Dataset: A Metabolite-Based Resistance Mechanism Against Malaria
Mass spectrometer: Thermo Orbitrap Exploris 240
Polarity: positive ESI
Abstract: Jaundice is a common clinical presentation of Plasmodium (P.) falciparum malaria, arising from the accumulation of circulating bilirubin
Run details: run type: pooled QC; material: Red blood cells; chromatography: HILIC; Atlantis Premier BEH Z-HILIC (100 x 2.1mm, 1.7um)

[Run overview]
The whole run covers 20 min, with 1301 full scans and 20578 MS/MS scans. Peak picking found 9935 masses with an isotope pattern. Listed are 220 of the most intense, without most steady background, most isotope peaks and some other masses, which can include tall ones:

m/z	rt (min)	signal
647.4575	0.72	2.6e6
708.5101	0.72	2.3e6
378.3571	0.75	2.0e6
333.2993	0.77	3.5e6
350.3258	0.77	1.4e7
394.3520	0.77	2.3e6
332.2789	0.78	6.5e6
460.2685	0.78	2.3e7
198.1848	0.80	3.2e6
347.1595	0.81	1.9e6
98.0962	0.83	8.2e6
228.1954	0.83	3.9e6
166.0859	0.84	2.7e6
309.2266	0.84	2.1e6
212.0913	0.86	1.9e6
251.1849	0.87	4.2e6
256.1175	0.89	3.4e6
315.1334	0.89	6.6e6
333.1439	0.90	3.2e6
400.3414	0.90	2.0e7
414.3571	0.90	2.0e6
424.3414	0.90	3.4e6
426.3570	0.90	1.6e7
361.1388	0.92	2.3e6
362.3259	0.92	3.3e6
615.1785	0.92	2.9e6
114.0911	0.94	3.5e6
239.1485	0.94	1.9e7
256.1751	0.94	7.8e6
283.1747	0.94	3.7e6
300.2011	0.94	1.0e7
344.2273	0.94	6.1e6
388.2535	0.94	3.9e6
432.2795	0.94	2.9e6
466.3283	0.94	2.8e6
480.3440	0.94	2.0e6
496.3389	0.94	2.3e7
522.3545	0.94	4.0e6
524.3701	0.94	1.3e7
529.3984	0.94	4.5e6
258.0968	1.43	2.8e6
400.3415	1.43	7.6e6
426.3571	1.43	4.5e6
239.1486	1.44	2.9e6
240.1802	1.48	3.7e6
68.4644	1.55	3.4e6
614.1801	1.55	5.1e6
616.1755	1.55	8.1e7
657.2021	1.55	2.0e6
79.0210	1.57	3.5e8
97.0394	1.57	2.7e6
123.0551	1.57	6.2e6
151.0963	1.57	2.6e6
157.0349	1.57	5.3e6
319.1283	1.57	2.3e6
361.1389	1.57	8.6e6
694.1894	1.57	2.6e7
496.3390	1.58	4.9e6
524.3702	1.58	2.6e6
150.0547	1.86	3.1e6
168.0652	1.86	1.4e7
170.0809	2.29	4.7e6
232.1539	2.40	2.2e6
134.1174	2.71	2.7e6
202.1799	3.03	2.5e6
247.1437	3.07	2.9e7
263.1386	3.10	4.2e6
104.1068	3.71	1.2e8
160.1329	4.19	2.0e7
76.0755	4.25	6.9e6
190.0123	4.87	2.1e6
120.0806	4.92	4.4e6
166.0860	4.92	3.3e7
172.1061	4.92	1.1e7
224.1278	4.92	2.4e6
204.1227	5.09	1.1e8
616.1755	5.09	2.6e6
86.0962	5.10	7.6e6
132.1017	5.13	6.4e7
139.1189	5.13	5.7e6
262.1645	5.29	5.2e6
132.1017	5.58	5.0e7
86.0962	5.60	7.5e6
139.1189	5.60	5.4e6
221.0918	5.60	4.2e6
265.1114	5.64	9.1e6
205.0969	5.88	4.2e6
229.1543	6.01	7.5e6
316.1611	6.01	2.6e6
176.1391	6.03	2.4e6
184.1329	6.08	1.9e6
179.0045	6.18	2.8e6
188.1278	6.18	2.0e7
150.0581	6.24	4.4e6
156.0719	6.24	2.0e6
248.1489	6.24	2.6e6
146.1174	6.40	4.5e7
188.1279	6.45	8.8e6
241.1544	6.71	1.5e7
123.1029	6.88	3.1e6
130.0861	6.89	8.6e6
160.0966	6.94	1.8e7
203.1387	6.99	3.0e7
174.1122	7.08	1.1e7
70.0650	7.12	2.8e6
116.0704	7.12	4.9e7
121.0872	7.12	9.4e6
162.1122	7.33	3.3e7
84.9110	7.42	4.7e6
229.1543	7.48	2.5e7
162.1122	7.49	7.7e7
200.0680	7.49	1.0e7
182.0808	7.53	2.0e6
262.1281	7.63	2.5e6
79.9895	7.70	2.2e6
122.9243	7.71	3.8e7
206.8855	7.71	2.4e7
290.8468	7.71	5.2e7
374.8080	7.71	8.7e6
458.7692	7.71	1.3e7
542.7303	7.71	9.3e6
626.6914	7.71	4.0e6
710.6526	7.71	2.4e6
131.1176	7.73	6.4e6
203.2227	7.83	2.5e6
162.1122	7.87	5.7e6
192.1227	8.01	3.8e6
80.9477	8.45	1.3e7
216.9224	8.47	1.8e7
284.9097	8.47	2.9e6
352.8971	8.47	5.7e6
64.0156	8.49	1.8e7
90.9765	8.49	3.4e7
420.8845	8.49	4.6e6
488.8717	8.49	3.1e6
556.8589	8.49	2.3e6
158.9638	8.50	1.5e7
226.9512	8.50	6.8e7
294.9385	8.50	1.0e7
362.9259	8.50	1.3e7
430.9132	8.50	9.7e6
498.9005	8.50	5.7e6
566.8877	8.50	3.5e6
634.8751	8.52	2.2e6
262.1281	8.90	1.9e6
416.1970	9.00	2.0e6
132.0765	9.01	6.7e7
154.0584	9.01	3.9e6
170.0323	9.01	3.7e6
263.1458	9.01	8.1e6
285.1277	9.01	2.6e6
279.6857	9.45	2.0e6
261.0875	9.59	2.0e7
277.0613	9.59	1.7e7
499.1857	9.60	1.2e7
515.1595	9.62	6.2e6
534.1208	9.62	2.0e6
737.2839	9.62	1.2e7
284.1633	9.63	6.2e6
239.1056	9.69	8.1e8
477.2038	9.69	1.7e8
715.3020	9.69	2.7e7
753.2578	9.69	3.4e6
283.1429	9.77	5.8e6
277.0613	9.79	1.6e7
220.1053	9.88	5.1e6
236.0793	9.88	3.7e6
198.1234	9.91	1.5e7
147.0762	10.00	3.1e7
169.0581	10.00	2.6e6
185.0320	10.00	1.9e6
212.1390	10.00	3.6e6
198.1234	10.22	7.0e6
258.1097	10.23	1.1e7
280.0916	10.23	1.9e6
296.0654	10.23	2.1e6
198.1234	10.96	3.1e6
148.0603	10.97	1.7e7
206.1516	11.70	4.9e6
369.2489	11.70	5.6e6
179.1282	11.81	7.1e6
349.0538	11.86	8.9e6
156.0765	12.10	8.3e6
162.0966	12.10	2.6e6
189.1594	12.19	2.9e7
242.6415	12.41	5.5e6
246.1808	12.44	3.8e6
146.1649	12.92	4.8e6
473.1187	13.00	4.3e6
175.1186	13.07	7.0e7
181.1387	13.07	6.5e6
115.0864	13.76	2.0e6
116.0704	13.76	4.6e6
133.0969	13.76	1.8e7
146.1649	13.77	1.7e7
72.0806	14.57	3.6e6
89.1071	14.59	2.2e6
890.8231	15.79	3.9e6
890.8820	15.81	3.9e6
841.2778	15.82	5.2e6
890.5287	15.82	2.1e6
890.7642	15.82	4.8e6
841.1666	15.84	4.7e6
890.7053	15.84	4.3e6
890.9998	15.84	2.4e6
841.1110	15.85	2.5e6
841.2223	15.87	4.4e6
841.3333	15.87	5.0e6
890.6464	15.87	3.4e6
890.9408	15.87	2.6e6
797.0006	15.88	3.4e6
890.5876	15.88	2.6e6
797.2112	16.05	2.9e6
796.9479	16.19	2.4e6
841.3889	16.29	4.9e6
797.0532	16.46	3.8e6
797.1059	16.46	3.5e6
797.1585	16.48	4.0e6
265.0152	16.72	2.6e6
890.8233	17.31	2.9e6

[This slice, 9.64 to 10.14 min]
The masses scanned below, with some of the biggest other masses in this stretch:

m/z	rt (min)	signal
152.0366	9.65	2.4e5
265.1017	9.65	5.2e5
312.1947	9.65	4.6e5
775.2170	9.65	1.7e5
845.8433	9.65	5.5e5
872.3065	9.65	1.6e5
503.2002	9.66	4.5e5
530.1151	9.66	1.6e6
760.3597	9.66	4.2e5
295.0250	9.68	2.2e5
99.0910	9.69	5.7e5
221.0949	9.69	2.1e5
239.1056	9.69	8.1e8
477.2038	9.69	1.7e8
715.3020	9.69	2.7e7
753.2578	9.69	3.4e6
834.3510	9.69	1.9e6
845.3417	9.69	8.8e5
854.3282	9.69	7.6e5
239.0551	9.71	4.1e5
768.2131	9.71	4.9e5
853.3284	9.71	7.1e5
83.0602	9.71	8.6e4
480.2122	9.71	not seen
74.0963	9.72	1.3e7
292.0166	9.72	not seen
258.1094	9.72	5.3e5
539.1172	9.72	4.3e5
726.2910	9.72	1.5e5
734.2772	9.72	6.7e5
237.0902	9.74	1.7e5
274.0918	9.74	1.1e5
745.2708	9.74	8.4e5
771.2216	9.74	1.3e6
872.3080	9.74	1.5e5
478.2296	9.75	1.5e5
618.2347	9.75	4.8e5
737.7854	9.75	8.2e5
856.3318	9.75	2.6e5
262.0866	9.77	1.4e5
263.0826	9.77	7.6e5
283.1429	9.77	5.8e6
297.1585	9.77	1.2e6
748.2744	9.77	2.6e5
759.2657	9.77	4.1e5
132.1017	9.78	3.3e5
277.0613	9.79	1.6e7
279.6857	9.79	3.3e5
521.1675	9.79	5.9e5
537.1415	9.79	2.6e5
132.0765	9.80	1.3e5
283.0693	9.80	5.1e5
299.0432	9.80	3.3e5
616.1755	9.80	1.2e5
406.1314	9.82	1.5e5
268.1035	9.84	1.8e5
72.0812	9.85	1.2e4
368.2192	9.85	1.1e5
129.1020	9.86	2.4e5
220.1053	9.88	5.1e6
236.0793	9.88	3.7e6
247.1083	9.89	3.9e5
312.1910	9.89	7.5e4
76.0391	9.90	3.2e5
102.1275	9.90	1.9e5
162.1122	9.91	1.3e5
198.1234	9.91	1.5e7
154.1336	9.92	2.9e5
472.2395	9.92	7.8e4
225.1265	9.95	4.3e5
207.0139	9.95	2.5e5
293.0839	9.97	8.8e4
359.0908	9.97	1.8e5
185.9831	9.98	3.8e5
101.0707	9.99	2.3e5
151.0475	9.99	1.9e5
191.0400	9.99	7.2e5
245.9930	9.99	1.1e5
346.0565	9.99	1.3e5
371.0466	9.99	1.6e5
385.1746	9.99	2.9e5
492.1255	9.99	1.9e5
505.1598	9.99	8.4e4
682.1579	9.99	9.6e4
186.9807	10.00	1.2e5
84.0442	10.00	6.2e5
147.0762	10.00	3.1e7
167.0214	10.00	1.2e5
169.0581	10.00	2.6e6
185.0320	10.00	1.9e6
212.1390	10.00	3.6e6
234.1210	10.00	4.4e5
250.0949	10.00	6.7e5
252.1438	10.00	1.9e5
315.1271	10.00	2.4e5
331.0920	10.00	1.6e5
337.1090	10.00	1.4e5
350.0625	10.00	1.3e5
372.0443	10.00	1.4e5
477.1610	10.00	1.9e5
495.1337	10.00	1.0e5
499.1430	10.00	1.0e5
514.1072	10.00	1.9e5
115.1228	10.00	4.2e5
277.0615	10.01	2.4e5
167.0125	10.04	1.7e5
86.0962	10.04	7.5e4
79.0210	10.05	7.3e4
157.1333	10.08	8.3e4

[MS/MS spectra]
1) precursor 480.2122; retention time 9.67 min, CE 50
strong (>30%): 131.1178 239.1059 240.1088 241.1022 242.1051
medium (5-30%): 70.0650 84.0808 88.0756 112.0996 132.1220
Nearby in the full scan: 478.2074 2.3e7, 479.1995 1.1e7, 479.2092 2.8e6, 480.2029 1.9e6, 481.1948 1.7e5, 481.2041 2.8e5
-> Low-mass fragments fit 131.1178 C6H15N2O+, 88.0756 C4H10NO+, 84.0808 C5H10N+, 70.0650 C4H8N+.

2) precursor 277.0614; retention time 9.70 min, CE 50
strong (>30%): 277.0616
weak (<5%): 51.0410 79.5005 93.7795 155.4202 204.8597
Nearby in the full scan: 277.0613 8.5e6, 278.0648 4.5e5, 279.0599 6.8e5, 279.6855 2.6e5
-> Ion formula C8H18KN2O4S+; adduct and structure open. Another ion of the same compound would help confirm this.

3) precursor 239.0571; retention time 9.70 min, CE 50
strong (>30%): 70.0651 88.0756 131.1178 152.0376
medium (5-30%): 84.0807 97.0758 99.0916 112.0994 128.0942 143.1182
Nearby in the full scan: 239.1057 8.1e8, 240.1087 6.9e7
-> Low-mass fragments fit 97.0758 C5H9N2+, 84.0807 C5H10N+, 70.0651 C4H8N+. Often a marker: 84.0807 (lysine or pipecolate immonium), 70.0651 (proline immonium); isomers are possible. The spectrum may be mixed.

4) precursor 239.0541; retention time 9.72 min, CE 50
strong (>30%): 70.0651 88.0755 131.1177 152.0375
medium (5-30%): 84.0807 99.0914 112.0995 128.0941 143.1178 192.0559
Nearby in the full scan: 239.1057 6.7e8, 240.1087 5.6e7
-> Low-mass fragments fit 88.0755 C4H10NO+. The spectrum may be mixed.

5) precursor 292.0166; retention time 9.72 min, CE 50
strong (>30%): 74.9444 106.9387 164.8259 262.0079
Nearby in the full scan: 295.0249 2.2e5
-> Reads as inorganic or metal-containing ion.

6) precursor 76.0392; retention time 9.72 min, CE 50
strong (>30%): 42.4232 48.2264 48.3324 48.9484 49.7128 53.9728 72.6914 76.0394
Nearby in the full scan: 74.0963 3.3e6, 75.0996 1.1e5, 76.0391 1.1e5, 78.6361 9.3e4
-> Ion formula probably C2H6NO2+. A better scan would help confirm this. Some main peaks are unassigned, so the spectrum may be mixed.

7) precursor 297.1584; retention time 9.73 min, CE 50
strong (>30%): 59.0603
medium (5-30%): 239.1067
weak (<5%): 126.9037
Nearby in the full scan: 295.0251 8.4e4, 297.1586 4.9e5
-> Ion formula probably C18H21N2O2+. A better scan would help confirm this.
Peak formulas, by exact mass:
239.1067 C16H15O2+ loss of C2H6N2
59.0603 C2H7N2+

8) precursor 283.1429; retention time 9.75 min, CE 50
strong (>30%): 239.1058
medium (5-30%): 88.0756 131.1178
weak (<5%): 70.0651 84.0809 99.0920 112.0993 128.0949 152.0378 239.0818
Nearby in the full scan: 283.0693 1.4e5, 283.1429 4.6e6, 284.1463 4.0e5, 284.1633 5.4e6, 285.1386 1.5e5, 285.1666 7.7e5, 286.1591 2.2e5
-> Low-mass fragments fit 131.1178 C6H15N2O+, 88.0756 C4H10NO+.

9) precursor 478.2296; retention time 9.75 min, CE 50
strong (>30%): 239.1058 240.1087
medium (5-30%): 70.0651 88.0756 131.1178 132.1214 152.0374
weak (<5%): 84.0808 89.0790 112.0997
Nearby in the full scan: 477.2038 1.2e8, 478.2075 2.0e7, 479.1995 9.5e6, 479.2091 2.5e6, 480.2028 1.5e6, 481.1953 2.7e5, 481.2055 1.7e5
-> Low-mass fragments fit 131.1178 C6H15N2O+, 88.0756 C4H10NO+, 70.0651 C4H8N+. The spectrum may be mixed.

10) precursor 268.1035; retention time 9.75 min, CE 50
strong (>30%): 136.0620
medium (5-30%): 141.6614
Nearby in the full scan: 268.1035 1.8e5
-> Ion C10H14N5O4+, likely [M+H]+ of C10H13N5O4; structure open. A better scan would help confirm this.
Peak formulas, by exact mass:
136.0620 C5H6N5+
Structure candidates for C10H13N5O4 [M+H]+, most likely first:
2-(hydroxymethyl)-5-(2-imino-1H-purin-9-yl)oxolane-3,4-diol, N=c1nc2c(c[nH]1)ncn2C1OC(CO)C(O)C1O (0.12)
Adenosine, Nc1ncnc2c1ncn2C1OC(CO)C(O)C1O (0.05)
2-(6-aminopurin-9-yl)oxane-3,4,5-triol, Nc1ncnc2c1ncn2C1OCC(O)C(O)C1O (0.03)
none of these (0.80)

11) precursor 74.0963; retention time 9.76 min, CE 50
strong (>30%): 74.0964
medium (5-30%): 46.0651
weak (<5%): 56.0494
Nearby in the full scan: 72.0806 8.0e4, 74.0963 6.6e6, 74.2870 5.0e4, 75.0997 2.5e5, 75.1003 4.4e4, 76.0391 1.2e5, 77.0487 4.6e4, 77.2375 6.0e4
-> Ion formula C4H12N+; adduct and structure open. Likely class: Organonitrogen compounds. May be an in-source fragment.
Peak formulas, by exact mass:
74.0964 C4H12N+ (precursor)
46.0651 C2H8N+ loss of C2H4

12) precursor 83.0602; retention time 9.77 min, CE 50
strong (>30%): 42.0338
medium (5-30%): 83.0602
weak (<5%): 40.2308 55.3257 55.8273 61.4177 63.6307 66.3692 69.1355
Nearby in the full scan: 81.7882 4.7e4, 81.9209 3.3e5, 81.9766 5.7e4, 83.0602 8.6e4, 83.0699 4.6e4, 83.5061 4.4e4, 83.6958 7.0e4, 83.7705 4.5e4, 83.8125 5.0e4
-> Ion formula C4H7N2+; adduct and structure open. A better scan would help confirm this. The spectrum may be mixed.
Peak formulas, by exact mass:
83.0602 C4H7N2+ (precursor)
42.0338 C2H4N+ loss of C2H3N

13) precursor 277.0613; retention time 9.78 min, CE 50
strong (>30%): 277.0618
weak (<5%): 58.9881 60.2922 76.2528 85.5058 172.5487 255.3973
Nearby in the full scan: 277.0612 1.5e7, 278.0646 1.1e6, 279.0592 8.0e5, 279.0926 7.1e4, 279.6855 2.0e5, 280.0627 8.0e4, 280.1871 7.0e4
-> Ion formula C8H18KN2O4S+; adduct and structure open. Another ion of the same compound would help confirm this.

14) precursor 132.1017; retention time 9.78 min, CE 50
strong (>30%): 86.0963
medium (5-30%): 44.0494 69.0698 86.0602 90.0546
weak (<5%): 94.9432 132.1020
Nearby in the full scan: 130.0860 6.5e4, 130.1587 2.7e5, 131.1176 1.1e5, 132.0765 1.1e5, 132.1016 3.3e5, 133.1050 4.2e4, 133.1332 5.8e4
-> Likely Leucine, CC(C)CC(N)C(=O)O or a close isomer (C6H13NO2, [M+H]+). Likely class: Carboxylic acids and derivatives.
Peak formulas, by exact mass:
132.1020 C6H14NO2+ (precursor)
90.0546 C3H8NO2+ loss of C3H6
86.0963 C5H12N+ loss of CH2O2
86.0602 C4H8NO+ loss of C2H6O
69.0698 C5H9+ loss of CH5NO2
44.0494 C2H6N+ loss of C4H8O2

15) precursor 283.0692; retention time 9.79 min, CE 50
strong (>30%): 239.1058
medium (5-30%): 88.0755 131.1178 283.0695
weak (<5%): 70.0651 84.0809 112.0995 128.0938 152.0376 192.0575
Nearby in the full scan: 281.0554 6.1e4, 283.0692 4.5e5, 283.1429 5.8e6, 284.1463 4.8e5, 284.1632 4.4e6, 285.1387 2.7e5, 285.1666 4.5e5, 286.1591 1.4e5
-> Low-mass fragments fit 131.1178 C6H15N2O+, 88.0755 C4H10NO+. The spectrum may be mixed.

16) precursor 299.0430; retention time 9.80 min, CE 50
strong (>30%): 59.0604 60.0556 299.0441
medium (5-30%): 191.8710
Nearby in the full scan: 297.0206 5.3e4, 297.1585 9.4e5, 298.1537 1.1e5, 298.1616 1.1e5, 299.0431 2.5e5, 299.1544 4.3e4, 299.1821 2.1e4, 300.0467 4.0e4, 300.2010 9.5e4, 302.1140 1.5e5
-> Ion formula probably C8H17KN2NaO4S+. Another ion of the same compound would help confirm this.

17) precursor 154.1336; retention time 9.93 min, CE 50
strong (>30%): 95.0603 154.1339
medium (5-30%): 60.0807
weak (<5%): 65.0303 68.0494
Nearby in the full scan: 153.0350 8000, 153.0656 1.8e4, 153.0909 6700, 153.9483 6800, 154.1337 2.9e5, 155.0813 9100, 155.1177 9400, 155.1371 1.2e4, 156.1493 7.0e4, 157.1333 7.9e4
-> Ion formula C8H16N3+; adduct and structure open. May be an in-source fragment.
Peak formulas, by exact mass:
154.1339 C8H16N3+ (precursor)
95.0603 C5H7N2+ loss of C3H9N
68.0494 C4H6N+ loss of C4H10N2
60.0807 C3H10N+ loss of C5H6N2

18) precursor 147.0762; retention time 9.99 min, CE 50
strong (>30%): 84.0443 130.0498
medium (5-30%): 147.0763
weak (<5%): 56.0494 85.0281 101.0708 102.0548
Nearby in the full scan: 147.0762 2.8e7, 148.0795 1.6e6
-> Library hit: Glutamine; C5H10N2O3; [M+H]+; C(=N)(O)CCC(N)C(=O)O. Belongs to Organic acids and derivatives > Carboxylic acids and derivatives.
Peak formulas, by exact mass:
147.0763 C5H11N2O3+ (precursor)
130.0498 C5H8NO3+ loss of NH3
102.0548 C4H8NO2+ loss of CH3NO
101.0708 C4H9N2O+ loss of CH2O2
85.0281 C4H5O2+ loss of CH6N2O
84.0443 C4H6NO+ loss of CH5NO2
56.0494 C3H6N+ loss of C2H5NO3

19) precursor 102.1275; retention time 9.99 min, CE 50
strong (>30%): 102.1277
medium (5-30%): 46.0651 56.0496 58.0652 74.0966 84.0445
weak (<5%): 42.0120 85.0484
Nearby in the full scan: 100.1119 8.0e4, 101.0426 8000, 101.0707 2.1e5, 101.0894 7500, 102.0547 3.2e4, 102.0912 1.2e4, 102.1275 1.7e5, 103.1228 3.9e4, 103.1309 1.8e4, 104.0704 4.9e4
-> Ion formula C6H16N+; adduct and structure open.

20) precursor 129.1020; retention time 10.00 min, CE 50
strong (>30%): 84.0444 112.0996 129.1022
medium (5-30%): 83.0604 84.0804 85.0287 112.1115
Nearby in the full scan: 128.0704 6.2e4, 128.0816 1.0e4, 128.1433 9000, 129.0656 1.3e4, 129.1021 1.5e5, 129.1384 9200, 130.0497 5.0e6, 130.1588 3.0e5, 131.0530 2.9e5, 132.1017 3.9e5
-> Ion C6H13N2O+, likely [M+H]+ of C6H12N2O; structure open.
Peak formulas, by exact mass:
129.1022 C6H13N2O+ (precursor)
84.0804 C5H10N+ loss of CH3NO
84.0444 C4H6NO+ loss of C2H7N
83.0604 C4H7N2+ loss of C2H6O

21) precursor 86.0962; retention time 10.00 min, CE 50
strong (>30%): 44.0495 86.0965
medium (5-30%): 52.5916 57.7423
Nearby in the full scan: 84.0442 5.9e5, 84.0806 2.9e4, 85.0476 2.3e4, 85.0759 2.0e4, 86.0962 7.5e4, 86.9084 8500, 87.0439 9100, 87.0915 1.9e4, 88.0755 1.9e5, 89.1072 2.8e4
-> Ion formula C5H12N+; adduct and structure open. A better scan would help confirm this.

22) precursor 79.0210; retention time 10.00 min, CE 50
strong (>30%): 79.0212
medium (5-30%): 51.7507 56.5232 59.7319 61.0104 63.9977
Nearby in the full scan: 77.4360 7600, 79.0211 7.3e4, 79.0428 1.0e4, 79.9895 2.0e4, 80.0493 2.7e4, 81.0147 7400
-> Dimethyl sulfoxide, C[S+](C)[O-]; C2H6OS, [M+H]+. No standard was run.
Peak formulas, by exact mass:
79.0212 C2H7OS+ (precursor)
61.0104 C2H5S+ loss of H2O
Structure candidates for C2H6OS [M+H]+, most likely first:
Dimethyl sulfoxide, C[S+](C)[O-] (0.90)
none of these (0.10)

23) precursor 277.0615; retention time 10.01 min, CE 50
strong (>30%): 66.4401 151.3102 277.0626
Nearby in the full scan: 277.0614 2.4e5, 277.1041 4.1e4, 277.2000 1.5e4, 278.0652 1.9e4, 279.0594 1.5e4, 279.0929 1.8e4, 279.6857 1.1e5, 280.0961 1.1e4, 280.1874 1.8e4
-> Ion formula C8H18KN2O4S+; adduct and structure open. Another ion of the same compound would help confirm this.

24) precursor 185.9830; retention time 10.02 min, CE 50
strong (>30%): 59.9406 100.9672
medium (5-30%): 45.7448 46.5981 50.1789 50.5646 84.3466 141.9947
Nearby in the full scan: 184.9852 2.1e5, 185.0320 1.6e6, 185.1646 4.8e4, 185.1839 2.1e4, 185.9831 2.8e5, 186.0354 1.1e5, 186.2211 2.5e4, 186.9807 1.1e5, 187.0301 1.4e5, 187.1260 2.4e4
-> Reads as inorganic or metal-containing ion. A better scan would help confirm this.

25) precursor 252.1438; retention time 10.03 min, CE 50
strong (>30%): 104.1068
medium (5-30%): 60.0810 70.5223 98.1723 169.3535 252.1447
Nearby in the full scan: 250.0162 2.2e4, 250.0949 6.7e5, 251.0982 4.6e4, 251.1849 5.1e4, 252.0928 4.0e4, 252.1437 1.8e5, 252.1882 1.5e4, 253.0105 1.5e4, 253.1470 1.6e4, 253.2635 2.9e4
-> Ion formula probably C10H22NO6+.
Peak formulas, by exact mass:
252.1447 C10H22NO6+ (precursor)
104.1068 C5H14NO+
60.0810 C3H10N+

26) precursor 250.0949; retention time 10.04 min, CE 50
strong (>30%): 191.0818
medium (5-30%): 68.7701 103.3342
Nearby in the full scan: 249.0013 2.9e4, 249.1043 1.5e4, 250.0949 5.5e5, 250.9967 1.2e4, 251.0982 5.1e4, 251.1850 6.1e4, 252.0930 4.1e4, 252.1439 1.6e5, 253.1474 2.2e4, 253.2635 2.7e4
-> Ion formula C10H17KN3O2+; adduct and structure open. Another ion of the same compound would help confirm this.

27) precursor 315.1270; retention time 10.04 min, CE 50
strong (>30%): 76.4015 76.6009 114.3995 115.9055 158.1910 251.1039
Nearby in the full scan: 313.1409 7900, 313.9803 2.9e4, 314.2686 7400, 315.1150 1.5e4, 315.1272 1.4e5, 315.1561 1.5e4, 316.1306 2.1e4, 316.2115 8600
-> Ion formula C10H20N4NaO6+; adduct and structure open. Another ion of the same compound would help confirm this. Some main peaks are unassigned, so the spectrum may be mixed.

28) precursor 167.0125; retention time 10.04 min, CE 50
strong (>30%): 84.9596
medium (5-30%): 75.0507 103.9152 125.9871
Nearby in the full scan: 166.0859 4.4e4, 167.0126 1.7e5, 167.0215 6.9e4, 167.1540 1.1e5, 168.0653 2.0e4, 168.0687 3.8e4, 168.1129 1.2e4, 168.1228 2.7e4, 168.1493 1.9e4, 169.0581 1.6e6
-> Reads as inorganic or metal-containing ion. The spectrum may be mixed.

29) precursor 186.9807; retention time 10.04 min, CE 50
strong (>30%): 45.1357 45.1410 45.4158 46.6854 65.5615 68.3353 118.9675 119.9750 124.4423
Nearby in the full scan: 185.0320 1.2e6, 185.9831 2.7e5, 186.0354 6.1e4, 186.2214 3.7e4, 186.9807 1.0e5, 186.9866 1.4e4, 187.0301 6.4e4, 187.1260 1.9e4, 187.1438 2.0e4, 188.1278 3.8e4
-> Reads as inorganic or metal-containing ion. A better scan would help confirm this. The spectrum may be mixed.

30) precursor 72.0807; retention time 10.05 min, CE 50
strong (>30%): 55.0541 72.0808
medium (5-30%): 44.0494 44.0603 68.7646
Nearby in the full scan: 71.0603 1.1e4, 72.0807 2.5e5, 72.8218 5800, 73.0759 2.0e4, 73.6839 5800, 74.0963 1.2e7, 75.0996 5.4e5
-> Ion C4H10N+, likely [M+H]+ of C4H9N; structure open.
Peak formulas, by exact mass:
72.0808 C4H10N+ (precursor)
55.0541 C4H7+ loss of NH3
44.0494 C2H6N+ loss of C2H4
Structure candidates for C4H9N [M+H]+, most likely first:
Pyrrolidine, C1CCNC1 (0.18)
none of these (0.82)

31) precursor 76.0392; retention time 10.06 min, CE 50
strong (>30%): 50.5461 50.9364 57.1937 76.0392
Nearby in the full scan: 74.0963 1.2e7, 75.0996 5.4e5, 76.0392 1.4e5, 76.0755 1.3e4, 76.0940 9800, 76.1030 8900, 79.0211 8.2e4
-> Ion formula probably C2H6NO2+. A better scan would help confirm this. Some main peaks are unassigned, so the spectrum may be mixed.

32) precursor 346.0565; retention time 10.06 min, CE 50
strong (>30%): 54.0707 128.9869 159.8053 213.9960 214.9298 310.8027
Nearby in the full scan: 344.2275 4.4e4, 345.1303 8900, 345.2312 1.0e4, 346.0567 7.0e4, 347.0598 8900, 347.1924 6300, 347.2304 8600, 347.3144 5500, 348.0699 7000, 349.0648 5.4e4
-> Reads as inorganic or metal-containing ion.

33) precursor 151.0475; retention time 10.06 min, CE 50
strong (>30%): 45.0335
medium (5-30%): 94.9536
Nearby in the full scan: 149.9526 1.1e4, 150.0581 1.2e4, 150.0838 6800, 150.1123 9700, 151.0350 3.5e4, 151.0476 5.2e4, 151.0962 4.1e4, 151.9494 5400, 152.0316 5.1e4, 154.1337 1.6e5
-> Ion formula C5H8N2NaO2+; adduct and structure open. Another ion of the same compound would help confirm this. The spectrum may be mixed.
Peak formulas, by exact mass:
45.0335 C2H5O+

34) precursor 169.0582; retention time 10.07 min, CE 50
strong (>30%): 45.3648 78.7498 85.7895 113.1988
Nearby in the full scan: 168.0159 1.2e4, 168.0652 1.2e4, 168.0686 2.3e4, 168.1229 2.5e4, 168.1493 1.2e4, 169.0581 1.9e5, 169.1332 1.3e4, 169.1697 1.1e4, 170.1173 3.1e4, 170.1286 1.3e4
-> Appears at about the same time as scan 18, and together they fit one molecule, C5H10N2O3, as [M+H]+ there and [M+Na]+ here. That would make the ion C5H10N2NaO3+.

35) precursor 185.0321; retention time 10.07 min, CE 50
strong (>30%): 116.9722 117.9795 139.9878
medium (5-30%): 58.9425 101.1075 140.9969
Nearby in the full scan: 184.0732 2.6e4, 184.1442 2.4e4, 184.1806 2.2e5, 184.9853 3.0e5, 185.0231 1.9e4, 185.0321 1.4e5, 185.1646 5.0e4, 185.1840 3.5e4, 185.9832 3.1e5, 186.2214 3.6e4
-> Elutes with scan 18, and together they fit one molecule, C5H10N2O3, as [M+H]+ there and [M+K]+ here. So this ion is probably C5H10KN2O3+.

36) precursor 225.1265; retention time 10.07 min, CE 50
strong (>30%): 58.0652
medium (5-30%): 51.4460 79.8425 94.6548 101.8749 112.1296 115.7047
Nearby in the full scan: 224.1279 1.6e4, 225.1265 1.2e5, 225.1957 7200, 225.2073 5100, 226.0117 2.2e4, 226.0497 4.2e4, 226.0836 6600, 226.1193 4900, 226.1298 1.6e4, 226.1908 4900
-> Ion formula probably C8H21N2O3S+. Some main peaks are unassigned, so the spectrum may be mixed.

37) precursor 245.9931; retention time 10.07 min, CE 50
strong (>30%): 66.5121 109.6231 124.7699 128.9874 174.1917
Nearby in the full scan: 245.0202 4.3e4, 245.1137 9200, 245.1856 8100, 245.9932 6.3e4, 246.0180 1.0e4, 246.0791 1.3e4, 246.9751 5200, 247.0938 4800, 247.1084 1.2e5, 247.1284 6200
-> Reads as inorganic or metal-containing ion. A better scan would help confirm this.

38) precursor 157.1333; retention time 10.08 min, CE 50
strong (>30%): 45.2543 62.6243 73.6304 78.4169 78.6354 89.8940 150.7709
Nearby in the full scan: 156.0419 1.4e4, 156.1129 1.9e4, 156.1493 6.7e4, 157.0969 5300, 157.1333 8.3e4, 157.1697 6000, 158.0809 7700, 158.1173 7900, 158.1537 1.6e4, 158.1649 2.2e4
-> Ion formula C8H17N2O+; adduct and structure open. A better scan would help confirm this. Some main peaks are unassigned, so the spectrum may be mixed.

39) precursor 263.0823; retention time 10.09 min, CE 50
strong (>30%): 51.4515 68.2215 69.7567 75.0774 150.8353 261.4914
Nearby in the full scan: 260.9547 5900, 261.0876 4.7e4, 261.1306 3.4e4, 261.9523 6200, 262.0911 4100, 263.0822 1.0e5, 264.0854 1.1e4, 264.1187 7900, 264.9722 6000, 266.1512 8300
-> Ion formula probably C8H20KN2O3S+. Another ion of the same compound would help confirm this. Some main peaks are unassigned, so the spectrum may be mixed.

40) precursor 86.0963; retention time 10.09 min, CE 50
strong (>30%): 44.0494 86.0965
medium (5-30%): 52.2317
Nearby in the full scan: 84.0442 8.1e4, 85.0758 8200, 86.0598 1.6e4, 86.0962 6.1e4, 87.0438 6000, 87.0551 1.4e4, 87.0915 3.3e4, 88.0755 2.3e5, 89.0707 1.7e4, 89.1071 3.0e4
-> Ion C5H12N+, likely [M+H]+ of C5H11N; structure open. A better scan would help confirm this.
Peak formulas, by exact mass:
86.0965 C5H12N+ (precursor)
44.0494 C2H6N+ loss of C3H6
Structure candidates, most likely first:
Piperidine, C1CCNCC1 as [M+H]+ (0.28)
4-aminopentan-2-ol, CC(N)CC(C)O as [M+H-H2O]+ (0.05)
3-methylbutan-1-imine, CC(C)CC=N as [M+H]+ (0.03)
none of these (0.64)

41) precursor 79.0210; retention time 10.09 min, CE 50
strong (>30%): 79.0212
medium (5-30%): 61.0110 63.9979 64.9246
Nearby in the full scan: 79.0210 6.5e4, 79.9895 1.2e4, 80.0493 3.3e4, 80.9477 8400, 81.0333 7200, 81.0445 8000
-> [M+H]+ of C2H6OS; a weak lead is Dimethyl sulfoxide, C[S+](C)[O-] or something close to it.
Peak formulas, by exact mass:
79.0212 C2H7OS+ (precursor)
61.0110 C2H5S+ loss of H2O
Structure candidates for C2H6OS [M+H]+, most likely first:
Dimethyl sulfoxide, C[S+](C)[O-] (0.42)
2-Mercaptoethanol, OCCS (0.11)
1-sulfanylethanol, CC(O)S (0.05)
none of these (0.42)

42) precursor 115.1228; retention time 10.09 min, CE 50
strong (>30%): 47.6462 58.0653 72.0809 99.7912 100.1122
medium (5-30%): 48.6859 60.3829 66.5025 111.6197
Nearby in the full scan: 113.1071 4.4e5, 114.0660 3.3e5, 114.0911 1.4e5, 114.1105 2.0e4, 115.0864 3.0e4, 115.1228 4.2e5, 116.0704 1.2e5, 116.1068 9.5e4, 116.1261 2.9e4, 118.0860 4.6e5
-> Ion formula C6H15N2+; adduct and structure open.

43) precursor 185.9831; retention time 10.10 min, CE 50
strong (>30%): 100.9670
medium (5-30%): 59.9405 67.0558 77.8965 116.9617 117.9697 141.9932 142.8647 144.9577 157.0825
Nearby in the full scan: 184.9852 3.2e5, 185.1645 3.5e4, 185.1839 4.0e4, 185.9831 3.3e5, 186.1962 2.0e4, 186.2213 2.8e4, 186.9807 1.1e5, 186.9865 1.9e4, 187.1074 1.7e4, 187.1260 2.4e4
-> Reads as inorganic or metal-containing ion.

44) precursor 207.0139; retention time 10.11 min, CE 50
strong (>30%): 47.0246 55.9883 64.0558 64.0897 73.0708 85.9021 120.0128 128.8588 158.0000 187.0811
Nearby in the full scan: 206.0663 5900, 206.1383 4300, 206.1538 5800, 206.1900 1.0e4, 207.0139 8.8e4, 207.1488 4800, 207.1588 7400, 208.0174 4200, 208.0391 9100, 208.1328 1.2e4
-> Ion formula probably C5H9KN2NaO3+. Another ion of the same compound would help confirm this. Some main peaks are unassigned, so the spectrum may be mixed.

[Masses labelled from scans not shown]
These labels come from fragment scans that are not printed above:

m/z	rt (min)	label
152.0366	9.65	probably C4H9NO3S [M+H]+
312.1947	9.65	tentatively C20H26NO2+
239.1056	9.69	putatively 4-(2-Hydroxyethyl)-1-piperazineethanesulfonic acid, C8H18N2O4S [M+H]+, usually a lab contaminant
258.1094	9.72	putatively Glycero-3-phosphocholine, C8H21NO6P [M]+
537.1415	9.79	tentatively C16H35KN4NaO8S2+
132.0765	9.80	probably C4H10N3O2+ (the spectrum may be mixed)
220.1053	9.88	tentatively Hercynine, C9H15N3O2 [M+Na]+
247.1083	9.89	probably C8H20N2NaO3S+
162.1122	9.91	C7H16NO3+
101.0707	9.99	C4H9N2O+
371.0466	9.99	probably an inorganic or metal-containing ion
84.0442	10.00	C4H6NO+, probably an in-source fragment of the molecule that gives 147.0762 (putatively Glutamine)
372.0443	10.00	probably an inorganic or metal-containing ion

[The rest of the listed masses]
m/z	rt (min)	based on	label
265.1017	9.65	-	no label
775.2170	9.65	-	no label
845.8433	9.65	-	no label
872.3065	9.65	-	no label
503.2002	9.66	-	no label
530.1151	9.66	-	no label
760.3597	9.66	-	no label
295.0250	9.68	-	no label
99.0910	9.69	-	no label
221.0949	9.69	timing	probably [M+H-H2O]+ of the molecule that gives 239.1056 (C8H18N2O4S), usually a lab contaminant
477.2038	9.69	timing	probably [2M+H]+ of the molecule that gives 239.1056 (C8H18N2O4S), usually a lab contaminant
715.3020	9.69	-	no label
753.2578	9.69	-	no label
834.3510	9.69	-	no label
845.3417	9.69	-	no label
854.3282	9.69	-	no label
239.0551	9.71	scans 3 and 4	no label
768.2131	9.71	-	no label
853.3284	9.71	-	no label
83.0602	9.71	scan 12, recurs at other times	probably C4H7N2+ (the spectrum may be mixed) (perhaps background, or a peak's tail)
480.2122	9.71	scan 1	no label
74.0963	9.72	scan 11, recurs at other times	C4H12N+ (perhaps background, or a peak's tail)
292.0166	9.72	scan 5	probably an inorganic or metal-containing ion (not in the survey scan, so doubtful)
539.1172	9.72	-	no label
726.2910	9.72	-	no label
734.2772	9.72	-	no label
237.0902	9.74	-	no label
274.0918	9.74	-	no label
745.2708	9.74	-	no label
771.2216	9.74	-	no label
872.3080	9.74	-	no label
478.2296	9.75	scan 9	no label
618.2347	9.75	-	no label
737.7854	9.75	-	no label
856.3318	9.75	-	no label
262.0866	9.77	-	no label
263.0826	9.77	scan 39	tentatively C8H20KN2O3S+ (the spectrum may be mixed)
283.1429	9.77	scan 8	no label
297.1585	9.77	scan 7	tentatively C18H21N2O2+
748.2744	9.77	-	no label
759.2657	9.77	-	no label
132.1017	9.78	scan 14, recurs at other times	likely Leucine or an isomer, C6H13NO2 [M+H]+ (perhaps background, or a peak's tail)
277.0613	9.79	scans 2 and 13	probably C8H18KN2O4S+
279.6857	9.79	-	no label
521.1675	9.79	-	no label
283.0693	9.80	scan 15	no label
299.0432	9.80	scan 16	tentatively C8H17KN2NaO4S+
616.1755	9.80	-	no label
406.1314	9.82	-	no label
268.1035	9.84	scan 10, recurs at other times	probably C10H13N5O4 [M+H]+ (perhaps background, or a peak's tail)
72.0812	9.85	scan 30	probably C4H9N [M+H]+
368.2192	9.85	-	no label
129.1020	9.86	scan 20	probably C6H12N2O [M+H]+
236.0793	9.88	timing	probably [M+K]+ of the molecule that gives 220.1053 (tentatively Hercynine)
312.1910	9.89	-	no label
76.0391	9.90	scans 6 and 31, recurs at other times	tentatively C2H6NO2+ (the spectrum may be mixed) (perhaps background, or a peak's tail)
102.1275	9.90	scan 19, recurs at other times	probably C6H16N+ (perhaps background, or a peak's tail)
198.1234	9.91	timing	probably [M+H]+ of the molecule that gives 220.1053 (tentatively Hercynine)
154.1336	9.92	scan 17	C8H16N3+
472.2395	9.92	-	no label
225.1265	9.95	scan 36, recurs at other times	tentatively C8H21N2O3S+ (the spectrum may be mixed) (perhaps background, or a peak's tail)
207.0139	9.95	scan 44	tentatively C5H9KN2NaO3+ (the spectrum may be mixed)
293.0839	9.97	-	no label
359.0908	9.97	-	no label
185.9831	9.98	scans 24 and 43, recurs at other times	probably an inorganic or metal-containing ion (perhaps background, or a peak's tail)
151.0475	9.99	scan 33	probably C5H8N2NaO2+ (the spectrum may be mixed)
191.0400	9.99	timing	probably [M+2Na-H]+ of the molecule that gives 147.0762 (putatively Glutamine)
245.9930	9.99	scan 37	probably an inorganic or metal-containing ion
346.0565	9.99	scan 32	probably an inorganic or metal-containing ion
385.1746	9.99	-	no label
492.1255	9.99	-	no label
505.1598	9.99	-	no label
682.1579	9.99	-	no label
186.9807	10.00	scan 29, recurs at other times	probably an inorganic or metal-containing ion (perhaps background, or a peak's tail)
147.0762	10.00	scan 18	putatively Glutamine, C5H10N2O3 [M+H]+
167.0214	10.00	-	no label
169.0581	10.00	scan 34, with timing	probably [M+Na]+ of the molecule that gives 147.0762 (putatively Glutamine)
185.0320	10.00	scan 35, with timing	probably [M+K]+ of the molecule that gives 147.0762 (putatively Glutamine)
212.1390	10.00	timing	probably [M+H]+ of the molecule that gives 250.0949 (C10H17N3O2)
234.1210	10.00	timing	probably [M+Na]+ of the molecule that gives 250.0949 (C10H17N3O2)
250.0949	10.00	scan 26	probably C10H17KN3O2+, which with 212.1390 and 234.1210 fits [M+K]+ of C10H17N3O2
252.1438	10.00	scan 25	tentatively C10H22NO6+
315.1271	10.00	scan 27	probably C10H20N4NaO6+ (the spectrum may be mixed)
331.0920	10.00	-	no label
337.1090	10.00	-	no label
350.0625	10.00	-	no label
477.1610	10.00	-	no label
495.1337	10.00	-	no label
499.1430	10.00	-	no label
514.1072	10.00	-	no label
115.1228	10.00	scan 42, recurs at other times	probably C6H15N2+ (perhaps background, or a peak's tail)
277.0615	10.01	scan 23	probably C8H18KN2O4S+
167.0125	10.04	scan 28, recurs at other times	probably an inorganic or metal-containing ion (perhaps background, or a peak's tail)
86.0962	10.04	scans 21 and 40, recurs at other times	probably C5H11N [M+H]+ (perhaps background, or a peak's tail)
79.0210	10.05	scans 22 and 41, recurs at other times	Dimethyl sulfoxide, C2H6OS [M+H]+, usually a lab contaminant (perhaps background, or a peak's tail)
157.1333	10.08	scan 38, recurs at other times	probably C8H17N2O+ (the spectrum may be mixed) (perhaps background, or a peak's tail)

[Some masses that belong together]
- At 9.69 min, 3 masses probably come from one molecule, putatively 4-(2-Hydroxyethyl)-1-piperazineethanesulfonic acid (C8H18N2O4S), usually a lab contaminant: 239.1056 [M+H]+, 221.0949 [M+H-H2O]+ and 477.2038 [2M+H]+.
- At 9.88 min, 3 masses probably come from one molecule, tentatively Hercynine (C9H15N3O2): 220.1053 [M+Na]+, 198.1234 [M+H]+ and 236.0793 [M+K]+.
- At 10.00 min, 5 masses probably come from one molecule, putatively Glutamine (C5H10N2O3): 147.0762 [M+H]+, 169.0581 [M+Na]+, 185.0320 [M+K]+, 191.0400 [M+2Na-H]+ and 84.0442 fragment.
- At 10.00 min, 3 masses probably come from one molecule, C10H17N3O2: 250.0949 [M+K]+, 212.1390 [M+H]+ and 234.1210 [M+Na]+.